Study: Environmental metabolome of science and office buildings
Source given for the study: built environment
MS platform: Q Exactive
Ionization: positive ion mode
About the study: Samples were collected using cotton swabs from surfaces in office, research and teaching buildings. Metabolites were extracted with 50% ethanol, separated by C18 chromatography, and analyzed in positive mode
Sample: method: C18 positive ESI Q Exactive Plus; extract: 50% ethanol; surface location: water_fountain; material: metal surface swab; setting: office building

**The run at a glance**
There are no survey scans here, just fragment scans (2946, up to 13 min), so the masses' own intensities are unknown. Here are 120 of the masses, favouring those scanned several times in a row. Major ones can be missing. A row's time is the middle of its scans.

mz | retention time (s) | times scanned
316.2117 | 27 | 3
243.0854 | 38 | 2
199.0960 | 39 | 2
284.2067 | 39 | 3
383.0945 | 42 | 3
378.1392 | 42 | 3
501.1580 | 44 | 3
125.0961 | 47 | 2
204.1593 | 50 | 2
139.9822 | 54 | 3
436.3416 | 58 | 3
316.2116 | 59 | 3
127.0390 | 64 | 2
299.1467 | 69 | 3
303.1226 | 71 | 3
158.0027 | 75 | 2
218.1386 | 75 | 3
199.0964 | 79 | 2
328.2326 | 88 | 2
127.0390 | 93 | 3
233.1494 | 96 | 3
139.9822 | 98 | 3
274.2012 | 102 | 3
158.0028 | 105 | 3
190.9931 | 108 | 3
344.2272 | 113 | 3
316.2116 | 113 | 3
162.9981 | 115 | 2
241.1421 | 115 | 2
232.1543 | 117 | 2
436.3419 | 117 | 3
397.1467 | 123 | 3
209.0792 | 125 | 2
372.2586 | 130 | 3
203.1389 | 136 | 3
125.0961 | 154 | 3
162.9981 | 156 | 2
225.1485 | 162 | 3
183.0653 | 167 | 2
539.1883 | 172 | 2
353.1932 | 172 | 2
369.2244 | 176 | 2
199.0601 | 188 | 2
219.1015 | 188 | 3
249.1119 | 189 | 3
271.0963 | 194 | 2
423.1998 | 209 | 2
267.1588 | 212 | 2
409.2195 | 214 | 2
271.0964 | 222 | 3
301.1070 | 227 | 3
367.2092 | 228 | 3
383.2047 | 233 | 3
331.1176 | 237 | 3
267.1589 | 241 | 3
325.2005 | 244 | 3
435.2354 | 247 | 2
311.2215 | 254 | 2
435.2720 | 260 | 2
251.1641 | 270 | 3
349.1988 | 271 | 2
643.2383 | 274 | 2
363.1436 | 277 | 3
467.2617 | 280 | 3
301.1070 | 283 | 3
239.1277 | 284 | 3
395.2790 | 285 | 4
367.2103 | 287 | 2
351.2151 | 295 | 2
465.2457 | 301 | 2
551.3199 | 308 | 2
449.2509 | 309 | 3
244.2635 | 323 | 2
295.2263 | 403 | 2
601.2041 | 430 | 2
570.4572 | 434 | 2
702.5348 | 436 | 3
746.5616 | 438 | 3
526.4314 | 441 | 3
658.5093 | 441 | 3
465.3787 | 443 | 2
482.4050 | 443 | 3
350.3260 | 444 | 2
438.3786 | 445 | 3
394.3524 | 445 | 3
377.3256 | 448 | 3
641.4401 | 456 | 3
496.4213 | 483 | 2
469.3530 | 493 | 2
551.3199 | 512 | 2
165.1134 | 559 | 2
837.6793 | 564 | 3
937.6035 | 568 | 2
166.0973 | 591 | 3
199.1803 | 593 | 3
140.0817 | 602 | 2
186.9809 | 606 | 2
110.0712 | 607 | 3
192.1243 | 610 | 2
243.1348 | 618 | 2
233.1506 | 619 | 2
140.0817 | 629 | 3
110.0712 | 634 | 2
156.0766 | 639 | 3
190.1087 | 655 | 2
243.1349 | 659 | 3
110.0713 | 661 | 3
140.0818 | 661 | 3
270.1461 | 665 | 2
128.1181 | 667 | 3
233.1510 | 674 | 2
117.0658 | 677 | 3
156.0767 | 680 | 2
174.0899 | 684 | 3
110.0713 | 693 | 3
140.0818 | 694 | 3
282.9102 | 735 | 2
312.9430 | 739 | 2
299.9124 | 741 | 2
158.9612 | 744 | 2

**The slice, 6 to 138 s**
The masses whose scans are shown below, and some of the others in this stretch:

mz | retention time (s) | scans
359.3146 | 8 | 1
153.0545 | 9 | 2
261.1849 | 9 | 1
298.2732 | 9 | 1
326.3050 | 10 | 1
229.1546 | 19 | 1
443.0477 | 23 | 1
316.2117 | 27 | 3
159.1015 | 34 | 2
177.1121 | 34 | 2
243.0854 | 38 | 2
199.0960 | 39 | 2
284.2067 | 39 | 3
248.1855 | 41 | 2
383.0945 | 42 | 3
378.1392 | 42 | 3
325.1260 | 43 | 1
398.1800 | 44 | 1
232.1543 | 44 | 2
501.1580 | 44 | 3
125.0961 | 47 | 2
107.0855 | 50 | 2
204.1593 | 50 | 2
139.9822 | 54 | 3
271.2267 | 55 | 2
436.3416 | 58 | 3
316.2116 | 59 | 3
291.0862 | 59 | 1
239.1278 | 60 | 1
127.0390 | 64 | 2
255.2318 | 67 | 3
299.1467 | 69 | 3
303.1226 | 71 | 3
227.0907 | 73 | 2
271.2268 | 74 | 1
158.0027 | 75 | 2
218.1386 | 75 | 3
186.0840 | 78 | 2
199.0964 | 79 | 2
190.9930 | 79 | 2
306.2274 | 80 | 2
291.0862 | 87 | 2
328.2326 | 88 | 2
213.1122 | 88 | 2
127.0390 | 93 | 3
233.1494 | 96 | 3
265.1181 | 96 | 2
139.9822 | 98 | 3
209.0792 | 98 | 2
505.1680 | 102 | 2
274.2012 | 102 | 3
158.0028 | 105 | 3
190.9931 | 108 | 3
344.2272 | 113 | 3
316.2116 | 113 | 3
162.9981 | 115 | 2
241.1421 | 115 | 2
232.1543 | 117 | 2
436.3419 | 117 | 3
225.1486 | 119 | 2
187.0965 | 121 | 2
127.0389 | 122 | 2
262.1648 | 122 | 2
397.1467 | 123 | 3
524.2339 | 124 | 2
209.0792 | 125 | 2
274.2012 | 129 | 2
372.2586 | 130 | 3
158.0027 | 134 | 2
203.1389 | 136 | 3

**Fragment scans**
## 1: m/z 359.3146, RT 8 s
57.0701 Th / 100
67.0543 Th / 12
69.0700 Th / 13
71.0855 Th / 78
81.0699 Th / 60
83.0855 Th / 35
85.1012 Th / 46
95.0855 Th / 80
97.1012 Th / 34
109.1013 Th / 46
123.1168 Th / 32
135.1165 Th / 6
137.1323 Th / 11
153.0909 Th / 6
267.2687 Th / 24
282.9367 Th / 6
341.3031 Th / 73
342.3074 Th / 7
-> Ion C21H43O4+, likely [M+H]+ of C21H42O4; structure open. Confidence 0.98. Class: Glycerolipids.
Peak formulas, by exact mass:
- 57.0701 C4H9+
- 67.0543 C5H7+
- 69.0700 C5H9+
- 71.0855 C5H11+
- 81.0699 C6H9+
- 83.0855 C6H11+
- 85.1012 C6H13+
- 95.0855 C7H11+
- 97.1012 C7H13+
- 109.1013 C8H13+
- 123.1168 C9H15+
- 135.1165 C10H15+
- 137.1323 C10H17+
- 153.0909 C9H13O2+
- 267.2687 C18H35O+

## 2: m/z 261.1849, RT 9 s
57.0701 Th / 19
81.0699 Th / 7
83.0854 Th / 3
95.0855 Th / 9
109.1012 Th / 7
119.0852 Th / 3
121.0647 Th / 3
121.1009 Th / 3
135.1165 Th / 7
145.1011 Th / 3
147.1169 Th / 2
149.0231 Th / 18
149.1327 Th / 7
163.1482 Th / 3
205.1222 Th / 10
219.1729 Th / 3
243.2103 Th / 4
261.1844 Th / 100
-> Composition C17H25O2+; not identified further. Confidence 0.98.
Peak formulas, by exact mass:
- 57.0701 C4H9+
- 81.0699 C6H9+
- 83.0854 C6H11+
- 95.0855 C7H11+
- 109.1012 C8H13+
- 119.0852 C9H11+
- 121.0647 C8H9O+
- 135.1165 C10H15+
- 145.1011 C11H13+
- 147.1169 C11H15+
- 149.1327 C11H17+
- 163.1482 C12H19+
- 205.1222 C13H17O2+
- 261.1844 C17H25O2+ precursor

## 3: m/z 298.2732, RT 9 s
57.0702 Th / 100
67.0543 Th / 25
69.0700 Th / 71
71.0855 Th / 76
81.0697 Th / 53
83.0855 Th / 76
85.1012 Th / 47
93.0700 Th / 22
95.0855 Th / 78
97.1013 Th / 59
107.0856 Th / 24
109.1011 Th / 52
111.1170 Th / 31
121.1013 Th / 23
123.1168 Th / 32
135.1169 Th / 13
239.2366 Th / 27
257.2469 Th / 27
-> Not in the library, but it fragments like FA 18:1 amide offset by +15.9949 = +O. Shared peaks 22, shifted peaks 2. Formula C18H35NO2, [M+H]+. The scaffold is a hypothesis.
Peak formulas, by exact mass:
- 57.0702 C4H9+
- 67.0543 C5H7+
- 69.0700 C5H9+
- 71.0855 C5H11+
- 81.0697 C6H9+
- 83.0855 C6H11+
- 85.1012 C6H13+
- 93.0700 C7H9+
- 95.0855 C7H11+
- 97.1013 C7H13+
- 107.0856 C8H11+
- 109.1011 C8H13+
- 111.1170 C8H15+
- 123.1168 C9H15+
- 135.1169 C10H15+

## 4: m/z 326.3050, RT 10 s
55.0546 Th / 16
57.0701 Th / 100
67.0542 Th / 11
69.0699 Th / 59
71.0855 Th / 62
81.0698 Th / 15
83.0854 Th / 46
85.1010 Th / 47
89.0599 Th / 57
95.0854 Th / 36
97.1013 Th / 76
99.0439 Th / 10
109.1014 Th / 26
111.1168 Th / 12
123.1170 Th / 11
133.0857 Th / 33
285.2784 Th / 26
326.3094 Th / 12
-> Composition C20H40NO2+; not identified further. Confidence 0.99.
Peak formulas, by exact mass:
- 55.0546 C4H7+
- 57.0701 C4H9+
- 67.0542 C5H7+
- 69.0699 C5H9+
- 71.0855 C5H11+
- 81.0698 C6H9+
- 83.0854 C6H11+
- 85.1010 C6H13+
- 95.0854 C7H11+
- 97.1013 C7H13+
- 99.0439 C5H7O2+
- 109.1014 C8H13+
- 111.1168 C8H15+
- 123.1170 C9H15+
- 285.2784 C18H37O2+

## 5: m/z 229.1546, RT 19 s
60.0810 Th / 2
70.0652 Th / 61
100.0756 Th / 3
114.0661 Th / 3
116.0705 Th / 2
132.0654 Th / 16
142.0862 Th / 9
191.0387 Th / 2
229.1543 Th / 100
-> Composition C11H21N2O3+; not identified further. Confidence 0.99.
Peak formulas, by exact mass:
- 70.0652 C4H8N+
- 100.0756 C5H10NO+
- 132.0654 C5H10NO3+
- 142.0862 C7H12NO2+
- 229.1543 C11H21N2O3+ precursor

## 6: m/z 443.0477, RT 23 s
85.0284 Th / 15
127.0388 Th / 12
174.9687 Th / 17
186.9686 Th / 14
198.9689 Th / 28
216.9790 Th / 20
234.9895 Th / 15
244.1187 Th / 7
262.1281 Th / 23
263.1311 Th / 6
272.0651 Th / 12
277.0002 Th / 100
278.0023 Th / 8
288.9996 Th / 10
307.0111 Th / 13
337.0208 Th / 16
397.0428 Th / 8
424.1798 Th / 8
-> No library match. No formula scored well. By mass alone: 127.0388 C6H7O3+, 85.0284 C4H5O2+.

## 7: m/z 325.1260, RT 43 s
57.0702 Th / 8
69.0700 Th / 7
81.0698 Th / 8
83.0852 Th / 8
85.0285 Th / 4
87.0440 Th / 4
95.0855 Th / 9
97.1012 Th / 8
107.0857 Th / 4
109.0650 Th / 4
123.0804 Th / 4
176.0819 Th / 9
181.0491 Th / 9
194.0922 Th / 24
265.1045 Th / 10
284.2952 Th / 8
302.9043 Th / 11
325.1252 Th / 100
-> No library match. No formula scored well. Mass differences fit C2H4O2 to 265.1045. By mass alone: 123.0804 C8H11O+, 109.0650 C7H9O+, 107.0857 C8H11+, 97.1012 C7H13+, 95.0855 C7H11+, 87.0440 C4H7O2+, 85.0285 C4H5O2+, 83.0852 C6H11+, 81.0698 C6H9+, 69.0700 C5H9+, 57.0702 C4H9+.

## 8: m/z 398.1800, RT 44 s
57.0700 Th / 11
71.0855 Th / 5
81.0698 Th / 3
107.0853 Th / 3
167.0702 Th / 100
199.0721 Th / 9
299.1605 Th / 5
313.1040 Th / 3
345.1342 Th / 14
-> Ion C19H28NO8+, likely [M+NH4]+ of C19H24O8; structure open. Confidence 0.86.
Candidates for C19H24O8 [M+NH4]+, with the chance of each:
- 15% 1,2-bis(4-hydroxy-3,5-dimethoxyphenyl)propane-1,3-diol, COc1cc(C(O)C(CO)c2cc(OC)c(O)c(OC)c2)cc(OC)c1O
- 4% COc1cc(CO)ccc1OC(CO)C(O)c1cc(OC)c(O)c(OC)c1
- 81% other
Peak formulas, by exact mass:
- 57.0700 C4H9+
- 71.0855 C5H11+
- 167.0702 C9H11O3+
- 345.1342 C19H21O6+

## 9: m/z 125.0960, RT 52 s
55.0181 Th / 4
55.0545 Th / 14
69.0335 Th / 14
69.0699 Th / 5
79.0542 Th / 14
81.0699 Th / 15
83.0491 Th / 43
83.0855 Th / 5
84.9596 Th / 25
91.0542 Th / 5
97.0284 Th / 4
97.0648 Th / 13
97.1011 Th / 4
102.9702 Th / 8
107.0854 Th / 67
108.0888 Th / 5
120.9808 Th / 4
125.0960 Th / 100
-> Composition C8H13O+; not identified further. May be an in-source fragment. Confidence 1.00.
Peak formulas, by exact mass:
- 55.0181 C3H3O+
- 55.0545 C4H7+
- 69.0335 C4H5O+
- 69.0699 C5H9+
- 79.0542 C6H7+
- 81.0699 C6H9+
- 83.0491 C5H7O+
- 83.0855 C6H11+
- 91.0542 C7H7+
- 97.0648 C6H9O+
- 97.1011 C7H13+
- 107.0854 C8H11+
- 125.0960 C8H13O+ precursor

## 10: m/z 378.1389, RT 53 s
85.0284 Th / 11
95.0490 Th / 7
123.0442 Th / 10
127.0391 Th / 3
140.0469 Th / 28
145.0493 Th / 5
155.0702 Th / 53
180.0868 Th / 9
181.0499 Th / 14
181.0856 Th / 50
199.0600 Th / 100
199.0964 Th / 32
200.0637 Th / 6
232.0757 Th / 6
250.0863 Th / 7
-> Glucosyringic acid, COc1cc(C(=O)O)cc(OC)c1OC1OC(CO)C(O)C(O)C1O or a close isomer (C15H20O10, [M+NH4]+). Confidence 0.94.
Candidates for C15H20O10 [M+NH4]+, with the chance of each:
- 35% Glucosyringic acid, COc1cc(C(=O)O)cc(OC)c1OC1OC(CO)C(O)C(O)C1O
- 18% Benzoic acid + 1O, 2MeO, O-Hex, COc1cc(C(=O)OC2OC(CO)C(O)C(O)C2O)cc(OC)c1O
- 47% other
Peak formulas, by exact mass:
- 85.0284 C4H5O2+
- 95.0490 C6H7O+
- 123.0442 C7H7O2+
- 140.0469 C7H8O3+•
- 145.0493 C6H9O4+
- 155.0702 C8H11O3+
- 180.0868 C6H14NO5+
- 181.0499 C9H9O4+
- 181.0856 C10H13O3+
- 199.0600 C9H11O5+
- 199.0964 C10H15O4+

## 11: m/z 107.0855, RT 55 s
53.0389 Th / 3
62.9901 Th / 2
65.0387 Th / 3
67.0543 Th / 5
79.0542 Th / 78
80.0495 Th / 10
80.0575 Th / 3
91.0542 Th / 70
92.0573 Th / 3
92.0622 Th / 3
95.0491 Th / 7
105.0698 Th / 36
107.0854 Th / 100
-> Composition C8H11+; not identified further. May be an in-source fragment. Confidence 1.00.
Peak formulas, by exact mass:
- 65.0387 C5H5+
- 67.0543 C5H7+
- 79.0542 C6H7+
- 91.0542 C7H7+
- 107.0854 C8H11+ precursor

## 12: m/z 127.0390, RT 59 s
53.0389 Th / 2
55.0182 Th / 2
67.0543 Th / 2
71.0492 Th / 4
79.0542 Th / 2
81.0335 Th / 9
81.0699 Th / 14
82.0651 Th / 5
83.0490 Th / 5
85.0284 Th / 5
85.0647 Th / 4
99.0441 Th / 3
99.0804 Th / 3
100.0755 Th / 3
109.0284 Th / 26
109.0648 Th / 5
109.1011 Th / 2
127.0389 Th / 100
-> Composition C6H7O3+; not identified further. Confidence 1.00.
Peak formulas, by exact mass:
- 53.0389 C4H5+
- 55.0182 C3H3O+
- 71.0492 C4H7O+
- 81.0335 C5H5O+
- 83.0490 C5H7O+
- 85.0284 C4H5O2+
- 99.0441 C5H7O2+
- 109.0284 C6H5O2+
- 127.0389 C6H7O3+ precursor

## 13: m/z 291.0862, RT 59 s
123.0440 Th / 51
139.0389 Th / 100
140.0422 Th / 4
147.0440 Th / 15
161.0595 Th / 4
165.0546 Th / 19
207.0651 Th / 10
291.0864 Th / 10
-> [M+H]+, C15H14O6, Oc1cc(O)c2c(c1)OC(c1ccc(O)c(O)c1)C(O)C2, epicatechin [level 2] Could also be 3`,4,4`,5,7-Pentahydroxyflavan (Oc1cc(O)c2c(c1)OC(c1ccc(O)c(O)c1)CC2O).
Peak formulas, by exact mass:
- 123.0440 C7H7O2+
- 139.0389 C7H7O3+
- 147.0440 C9H7O2+
- 161.0595 C10H9O2+
- 165.0546 C9H9O3+
- 207.0651 C11H11O4+
- 291.0864 C15H15O6+ precursor

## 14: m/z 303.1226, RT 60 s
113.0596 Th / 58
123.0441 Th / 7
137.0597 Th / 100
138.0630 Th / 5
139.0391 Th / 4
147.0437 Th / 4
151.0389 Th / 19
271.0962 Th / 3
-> Ion C17H19O5+, likely [M+H]+ of C17H18O5; structure open. Confidence 0.95.
Peak formulas, by exact mass:
- 113.0596 C6H9O2+
- 123.0441 C7H7O2+
- 137.0597 C8H9O2+
- 147.0437 C9H7O2+
- 151.0389 C8H7O3+

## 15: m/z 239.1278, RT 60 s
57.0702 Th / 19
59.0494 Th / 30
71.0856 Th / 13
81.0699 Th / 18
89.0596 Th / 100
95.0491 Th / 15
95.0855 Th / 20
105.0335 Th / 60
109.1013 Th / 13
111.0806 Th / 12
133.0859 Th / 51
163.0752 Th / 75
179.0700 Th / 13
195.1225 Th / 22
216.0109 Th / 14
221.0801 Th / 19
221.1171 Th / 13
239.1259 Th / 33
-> Best ion formula, uncertain: C13H19O4+. Confidence 0.81.
Peak formulas, by exact mass:
- 57.0702 C4H9+
- 59.0494 C3H7O+
- 71.0856 C5H11+
- 81.0699 C6H9+
- 89.0596 C4H9O2+
- 95.0491 C6H7O+
- 95.0855 C7H11+
- 105.0335 C7H5O+
- 109.1013 C8H13+
- 111.0806 C7H11O+
- 133.0859 C6H13O3+
- 163.0752 C10H11O2+
- 179.0700 C10H11O3+
- 221.1171 C13H17O3+
- 239.1259 C13H19O4+ precursor

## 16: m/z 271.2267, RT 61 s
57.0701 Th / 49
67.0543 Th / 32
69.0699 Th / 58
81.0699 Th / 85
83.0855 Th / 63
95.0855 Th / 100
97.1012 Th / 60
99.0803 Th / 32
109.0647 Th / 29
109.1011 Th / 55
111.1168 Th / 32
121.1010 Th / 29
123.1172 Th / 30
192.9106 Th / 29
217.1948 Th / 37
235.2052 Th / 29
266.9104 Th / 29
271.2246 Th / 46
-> Ion C16H31O3+, likely [M+H]+ of C16H30O3; structure open. Confidence 0.84.
Peak formulas, by exact mass:
- 57.0701 C4H9+
- 67.0543 C5H7+
- 69.0699 C5H9+
- 81.0699 C6H9+
- 83.0855 C6H11+
- 95.0855 C7H11+
- 97.1012 C7H13+
- 99.0803 C6H11O+
- 109.0647 C7H9O+
- 109.1011 C8H13+
- 111.1168 C8H15+
- 123.1172 C9H15+
- 217.1948 C16H25+
- 235.2052 C16H27O+
- 271.2246 C16H31O3+ precursor

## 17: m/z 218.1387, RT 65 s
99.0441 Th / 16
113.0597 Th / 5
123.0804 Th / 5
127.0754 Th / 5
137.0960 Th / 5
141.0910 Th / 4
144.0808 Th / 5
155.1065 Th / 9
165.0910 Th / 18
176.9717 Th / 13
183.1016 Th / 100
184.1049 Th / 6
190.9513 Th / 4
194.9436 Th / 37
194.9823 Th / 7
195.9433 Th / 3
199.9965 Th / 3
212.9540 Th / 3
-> Ion C10H20NO4+, likely [M+NH4]+ of C10H16O4; structure open. Confidence 0.99.
Peak formulas, by exact mass:
- 99.0441 C5H7O2+
- 113.0597 C6H9O2+
- 123.0804 C8H11O+
- 127.0754 C7H11O2+
- 137.0960 C9H13O+
- 141.0910 C8H13O2+
- 155.1065 C9H15O2+
- 165.0910 C10H13O2+
- 183.1016 C10H15O3+

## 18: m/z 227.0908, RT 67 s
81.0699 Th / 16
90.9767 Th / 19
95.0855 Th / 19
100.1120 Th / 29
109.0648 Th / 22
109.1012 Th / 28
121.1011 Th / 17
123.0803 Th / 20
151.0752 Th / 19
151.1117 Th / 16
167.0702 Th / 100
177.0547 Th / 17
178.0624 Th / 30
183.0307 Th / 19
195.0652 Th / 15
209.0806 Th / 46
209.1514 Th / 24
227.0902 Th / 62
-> Best ion formula, uncertain: C11H15O5+. Confidence 0.78.
Peak formulas, by exact mass:
- 81.0699 C6H9+
- 95.0855 C7H11+
- 109.0648 C7H9O+
- 109.1012 C8H13+
- 123.0803 C8H11O+
- 151.0752 C9H11O2+
- 167.0702 C9H11O3+
- 177.0547 C10H9O3+
- 178.0624 C10H10O3+•
- 195.0652 C10H11O4+
- 209.0806 C11H13O4+
- 227.0902 C11H15O5+ precursor

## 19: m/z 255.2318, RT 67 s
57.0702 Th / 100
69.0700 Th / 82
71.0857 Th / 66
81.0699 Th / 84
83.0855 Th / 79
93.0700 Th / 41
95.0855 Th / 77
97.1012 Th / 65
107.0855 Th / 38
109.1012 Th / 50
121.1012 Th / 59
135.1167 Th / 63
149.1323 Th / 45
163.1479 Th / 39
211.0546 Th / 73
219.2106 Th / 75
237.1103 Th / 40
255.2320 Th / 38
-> Composition C16H31O2+; not identified further. Confidence 1.00. Class: Fatty Acyls.
Peak formulas, by exact mass:
- 57.0702 C4H9+
- 69.0700 C5H9+
- 71.0857 C5H11+
- 81.0699 C6H9+
- 83.0855 C6H11+
- 93.0700 C7H9+
- 95.0855 C7H11+
- 97.1012 C7H13+
- 107.0855 C8H11+
- 109.1012 C8H13+
- 135.1167 C10H15+
- 219.2106 C16H27+
- 255.2320 C16H31O2+ precursor

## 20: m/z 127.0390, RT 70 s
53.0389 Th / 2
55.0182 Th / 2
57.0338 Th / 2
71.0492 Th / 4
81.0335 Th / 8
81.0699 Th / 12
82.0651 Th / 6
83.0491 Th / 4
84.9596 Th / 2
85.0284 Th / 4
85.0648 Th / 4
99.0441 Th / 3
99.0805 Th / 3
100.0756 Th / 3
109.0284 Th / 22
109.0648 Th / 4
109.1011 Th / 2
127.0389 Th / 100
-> Composition C6H7O3+; not identified further. Confidence 1.00.
Peak formulas, by exact mass:
- 53.0389 C4H5+
- 55.0182 C3H3O+
- 57.0338 C3H5O+
- 71.0492 C4H7O+
- 81.0335 C5H5O+
- 83.0491 C5H7O+
- 85.0284 C4H5O2+
- 99.0441 C5H7O2+
- 109.0284 C6H5O2+
- 127.0389 C6H7O3+ precursor

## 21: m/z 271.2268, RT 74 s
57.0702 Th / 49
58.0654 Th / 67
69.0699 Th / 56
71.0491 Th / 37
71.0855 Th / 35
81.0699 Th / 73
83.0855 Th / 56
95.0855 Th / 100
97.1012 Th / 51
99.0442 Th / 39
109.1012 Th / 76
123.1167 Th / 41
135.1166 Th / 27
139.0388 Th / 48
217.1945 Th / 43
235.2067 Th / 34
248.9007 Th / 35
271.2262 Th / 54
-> Composition C16H31O3+; not identified further. Confidence 0.93.
Peak formulas, by exact mass:
- 57.0702 C4H9+
- 69.0699 C5H9+
- 71.0491 C4H7O+
- 71.0855 C5H11+
- 81.0699 C6H9+
- 83.0855 C6H11+
- 95.0855 C7H11+
- 97.1012 C7H13+
- 99.0442 C5H7O2+
- 109.1012 C8H13+
- 123.1167 C9H15+
- 135.1166 C10H15+
- 217.1945 C16H25+
- 271.2262 C16H31O3+ precursor

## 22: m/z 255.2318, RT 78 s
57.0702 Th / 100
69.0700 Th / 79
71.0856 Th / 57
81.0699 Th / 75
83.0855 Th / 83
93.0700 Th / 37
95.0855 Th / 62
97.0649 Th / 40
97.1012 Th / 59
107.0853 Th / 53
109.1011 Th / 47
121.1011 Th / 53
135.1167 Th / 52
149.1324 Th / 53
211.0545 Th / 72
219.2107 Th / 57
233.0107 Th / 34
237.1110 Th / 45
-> Composition C16H31O2+; not identified further. Confidence 1.00.
Peak formulas, by exact mass:
- 57.0702 C4H9+
- 69.0700 C5H9+
- 71.0856 C5H11+
- 81.0699 C6H9+
- 83.0855 C6H11+
- 93.0700 C7H9+
- 95.0855 C7H11+
- 97.0649 C6H9O+
- 97.1012 C7H13+
- 107.0853 C8H11+
- 109.1011 C8H13+
- 135.1167 C10H15+
- 219.2107 C16H27+

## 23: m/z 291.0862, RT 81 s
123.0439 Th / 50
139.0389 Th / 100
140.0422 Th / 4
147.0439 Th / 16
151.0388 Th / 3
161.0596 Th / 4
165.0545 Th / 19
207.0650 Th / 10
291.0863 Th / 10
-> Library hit: epicatechin; C15H14O6; [M+H]+; Oc1cc(O)c2c(c1)OC(c1ccc(O)c(O)c1)C(O)C2. The spectrum does not separate it from 3`,4,4`,5,7-Pentahydroxyflavan (Oc1cc(O)c2c(c1)OC(c1ccc(O)c(O)c1)CC2O).
Peak formulas, by exact mass:
- 123.0439 C7H7O2+
- 139.0389 C7H7O3+
- 147.0439 C9H7O2+
- 151.0388 C8H7O3+
- 161.0596 C10H9O2+
- 165.0545 C9H9O3+
- 207.0650 C11H11O4+
- 291.0863 C15H15O6+ precursor

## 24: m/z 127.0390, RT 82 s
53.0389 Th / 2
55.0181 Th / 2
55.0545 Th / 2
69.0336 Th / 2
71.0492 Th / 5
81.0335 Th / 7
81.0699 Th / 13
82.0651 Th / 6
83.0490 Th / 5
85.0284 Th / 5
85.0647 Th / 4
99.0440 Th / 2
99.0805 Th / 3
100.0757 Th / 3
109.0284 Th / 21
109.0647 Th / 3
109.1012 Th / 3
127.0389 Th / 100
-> Composition C6H7O3+; not identified further. Confidence 1.00.
Peak formulas, by exact mass:
- 53.0389 C4H5+
- 55.0181 C3H3O+
- 55.0545 C4H7+
- 69.0336 C4H5O+
- 71.0492 C4H7O+
- 81.0335 C5H5O+
- 83.0490 C5H7O+
- 85.0284 C4H5O2+
- 99.0440 C5H7O2+
- 109.0284 C6H5O2+
- 127.0389 C6H7O3+ precursor

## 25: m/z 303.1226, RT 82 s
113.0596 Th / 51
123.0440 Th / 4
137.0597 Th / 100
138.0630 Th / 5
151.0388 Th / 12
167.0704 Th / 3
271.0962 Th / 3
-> Ion C17H19O5+, likely [M+H]+ of C17H18O5; structure open. Confidence 0.95.
Peak formulas, by exact mass:
- 113.0596 C6H9O2+
- 123.0440 C7H7O2+
- 137.0597 C8H9O2+
- 151.0388 C8H7O3+

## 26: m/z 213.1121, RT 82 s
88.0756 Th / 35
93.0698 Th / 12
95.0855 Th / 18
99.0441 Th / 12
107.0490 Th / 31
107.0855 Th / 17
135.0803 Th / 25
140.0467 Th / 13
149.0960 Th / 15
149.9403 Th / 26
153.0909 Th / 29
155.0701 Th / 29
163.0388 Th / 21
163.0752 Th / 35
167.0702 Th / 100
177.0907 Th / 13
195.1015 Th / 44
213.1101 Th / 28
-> Ion C11H17O4+, likely [M+H]+ of C11H16O4; structure open. Confidence 0.93.
Candidates for C11H16O4 [M+H]+, with the chance of each:
- 38% 4-(3-hydroxypropyl)-2,6-dimethoxyphenol, COc1cc(CCCO)cc(OC)c1O
- 62% other
Peak formulas, by exact mass:
- 93.0698 C7H9+
- 95.0855 C7H11+
- 99.0441 C5H7O2+
- 107.0490 C7H7O+
- 107.0855 C8H11+
- 135.0803 C9H11O+
- 140.0467 C7H8O3+•
- 149.0960 C10H13O+
- 153.0909 C9H13O2+
- 155.0701 C8H11O3+
- 163.0752 C10H11O2+
- 167.0702 C9H11O3+
- 177.0907 C11H13O2+
- 195.1015 C11H15O3+
- 213.1101 C11H17O4+ precursor

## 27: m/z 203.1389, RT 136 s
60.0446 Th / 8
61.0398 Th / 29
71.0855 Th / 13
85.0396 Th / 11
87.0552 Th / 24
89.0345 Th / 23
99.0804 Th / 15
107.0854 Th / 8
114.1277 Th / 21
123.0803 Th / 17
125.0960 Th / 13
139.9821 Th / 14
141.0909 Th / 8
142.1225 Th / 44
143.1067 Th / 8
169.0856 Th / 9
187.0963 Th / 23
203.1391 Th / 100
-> Best ion formula, uncertain: C9H19N2O3+. Confidence 0.81.
Peak formulas, by exact mass:
- 60.0446 C2H6NO+
- 71.0855 C5H11+
- 85.0396 C3H5N2O+
- 87.0552 C3H7N2O+
- 89.0345 C2H5N2O2+
- 99.0804 C6H11O+
- 107.0854 C8H11+
- 114.1277 C7H16N+
- 123.0803 C8H11O+
- 125.0960 C8H13O+
- 141.0909 C8H13O2+
- 142.1225 C8H16NO+
- 143.1067 C8H15O2+
- 203.1391 C9H19N2O3+ precursor

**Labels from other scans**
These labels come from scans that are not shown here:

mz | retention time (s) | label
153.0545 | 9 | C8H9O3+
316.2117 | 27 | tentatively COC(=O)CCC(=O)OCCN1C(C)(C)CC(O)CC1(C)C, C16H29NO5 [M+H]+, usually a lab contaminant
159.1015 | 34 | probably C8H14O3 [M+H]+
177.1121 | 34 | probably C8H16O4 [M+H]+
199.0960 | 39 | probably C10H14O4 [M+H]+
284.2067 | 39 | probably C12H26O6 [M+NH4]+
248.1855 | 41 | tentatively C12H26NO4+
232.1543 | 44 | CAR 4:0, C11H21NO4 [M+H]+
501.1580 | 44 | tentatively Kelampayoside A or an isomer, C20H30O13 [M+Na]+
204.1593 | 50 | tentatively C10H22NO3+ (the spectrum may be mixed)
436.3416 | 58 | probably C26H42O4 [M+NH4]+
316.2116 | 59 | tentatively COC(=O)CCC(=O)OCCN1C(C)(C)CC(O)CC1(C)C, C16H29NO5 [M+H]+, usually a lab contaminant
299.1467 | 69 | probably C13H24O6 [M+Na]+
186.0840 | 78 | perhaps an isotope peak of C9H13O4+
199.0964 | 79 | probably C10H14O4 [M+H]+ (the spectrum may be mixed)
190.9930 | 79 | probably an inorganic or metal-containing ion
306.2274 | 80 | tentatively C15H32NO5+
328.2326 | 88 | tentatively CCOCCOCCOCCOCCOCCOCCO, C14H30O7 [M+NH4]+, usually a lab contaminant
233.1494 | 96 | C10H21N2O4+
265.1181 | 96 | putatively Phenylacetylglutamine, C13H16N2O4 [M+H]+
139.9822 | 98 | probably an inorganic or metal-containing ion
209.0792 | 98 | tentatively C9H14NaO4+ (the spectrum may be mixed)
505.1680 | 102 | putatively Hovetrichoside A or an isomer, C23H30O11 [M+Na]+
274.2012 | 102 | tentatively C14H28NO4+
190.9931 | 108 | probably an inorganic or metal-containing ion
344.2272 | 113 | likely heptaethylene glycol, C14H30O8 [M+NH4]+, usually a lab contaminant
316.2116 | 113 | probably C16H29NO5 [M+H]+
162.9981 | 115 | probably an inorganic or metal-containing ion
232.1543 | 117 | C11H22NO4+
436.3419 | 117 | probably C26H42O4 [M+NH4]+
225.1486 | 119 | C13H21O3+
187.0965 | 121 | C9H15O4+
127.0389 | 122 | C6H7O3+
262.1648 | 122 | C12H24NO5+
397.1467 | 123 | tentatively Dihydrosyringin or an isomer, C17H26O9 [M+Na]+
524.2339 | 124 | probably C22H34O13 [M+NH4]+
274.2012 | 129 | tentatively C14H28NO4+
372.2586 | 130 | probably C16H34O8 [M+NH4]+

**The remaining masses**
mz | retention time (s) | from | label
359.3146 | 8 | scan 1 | probably C21H42O4 [M+H]+
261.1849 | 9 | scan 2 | C17H25O2+
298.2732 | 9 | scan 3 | probably C18H35NO2 [M+H]+
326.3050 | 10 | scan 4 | C20H40NO2+
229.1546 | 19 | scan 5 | C11H21N2O3+
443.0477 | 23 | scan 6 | unassigned
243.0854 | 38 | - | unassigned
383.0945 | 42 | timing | probably [M+Na]+ of the molecule that gives 378.1392 (Glucosyringic acid or an isomer)
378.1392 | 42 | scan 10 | Glucosyringic acid or an isomer, C15H20O10 [M+NH4]+
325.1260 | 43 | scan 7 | unassigned
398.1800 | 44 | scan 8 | probably C19H24O8 [M+NH4]+
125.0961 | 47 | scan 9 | C8H13O+
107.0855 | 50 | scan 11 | C8H11+
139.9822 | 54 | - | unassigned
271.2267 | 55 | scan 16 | probably C16H30O3 [M+H]+
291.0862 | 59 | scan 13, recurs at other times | putatively epicatechin or an isomer, C15H14O6 [M+H]+ (perhaps background, or a peak's tail)
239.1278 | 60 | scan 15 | tentatively C13H19O4+
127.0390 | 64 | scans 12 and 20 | C6H7O3+
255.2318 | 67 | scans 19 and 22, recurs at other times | C16H31O2+ (perhaps background, or a peak's tail)
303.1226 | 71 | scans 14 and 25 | probably C17H18O5 [M+H]+
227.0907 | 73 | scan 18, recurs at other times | tentatively C11H15O5+ (perhaps background, or a peak's tail)
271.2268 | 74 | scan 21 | C16H31O3+
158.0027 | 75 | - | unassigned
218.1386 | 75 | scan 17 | probably C10H16O4 [M+NH4]+
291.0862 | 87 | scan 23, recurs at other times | putatively epicatechin or an isomer, C15H14O6 [M+H]+ (perhaps background, or a peak's tail)
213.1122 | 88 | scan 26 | probably C11H16O4 [M+H]+
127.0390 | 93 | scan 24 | C6H7O3+
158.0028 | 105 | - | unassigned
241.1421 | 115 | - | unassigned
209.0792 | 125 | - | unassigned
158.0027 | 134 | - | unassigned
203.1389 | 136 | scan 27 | tentatively C9H19N2O3+

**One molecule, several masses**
- At 42 s, 2 masses probably come from one molecule, Glucosyringic acid or an isomer (C15H20O10): 378.1392 [M+NH4]+ and 383.0945 [M+Na]+.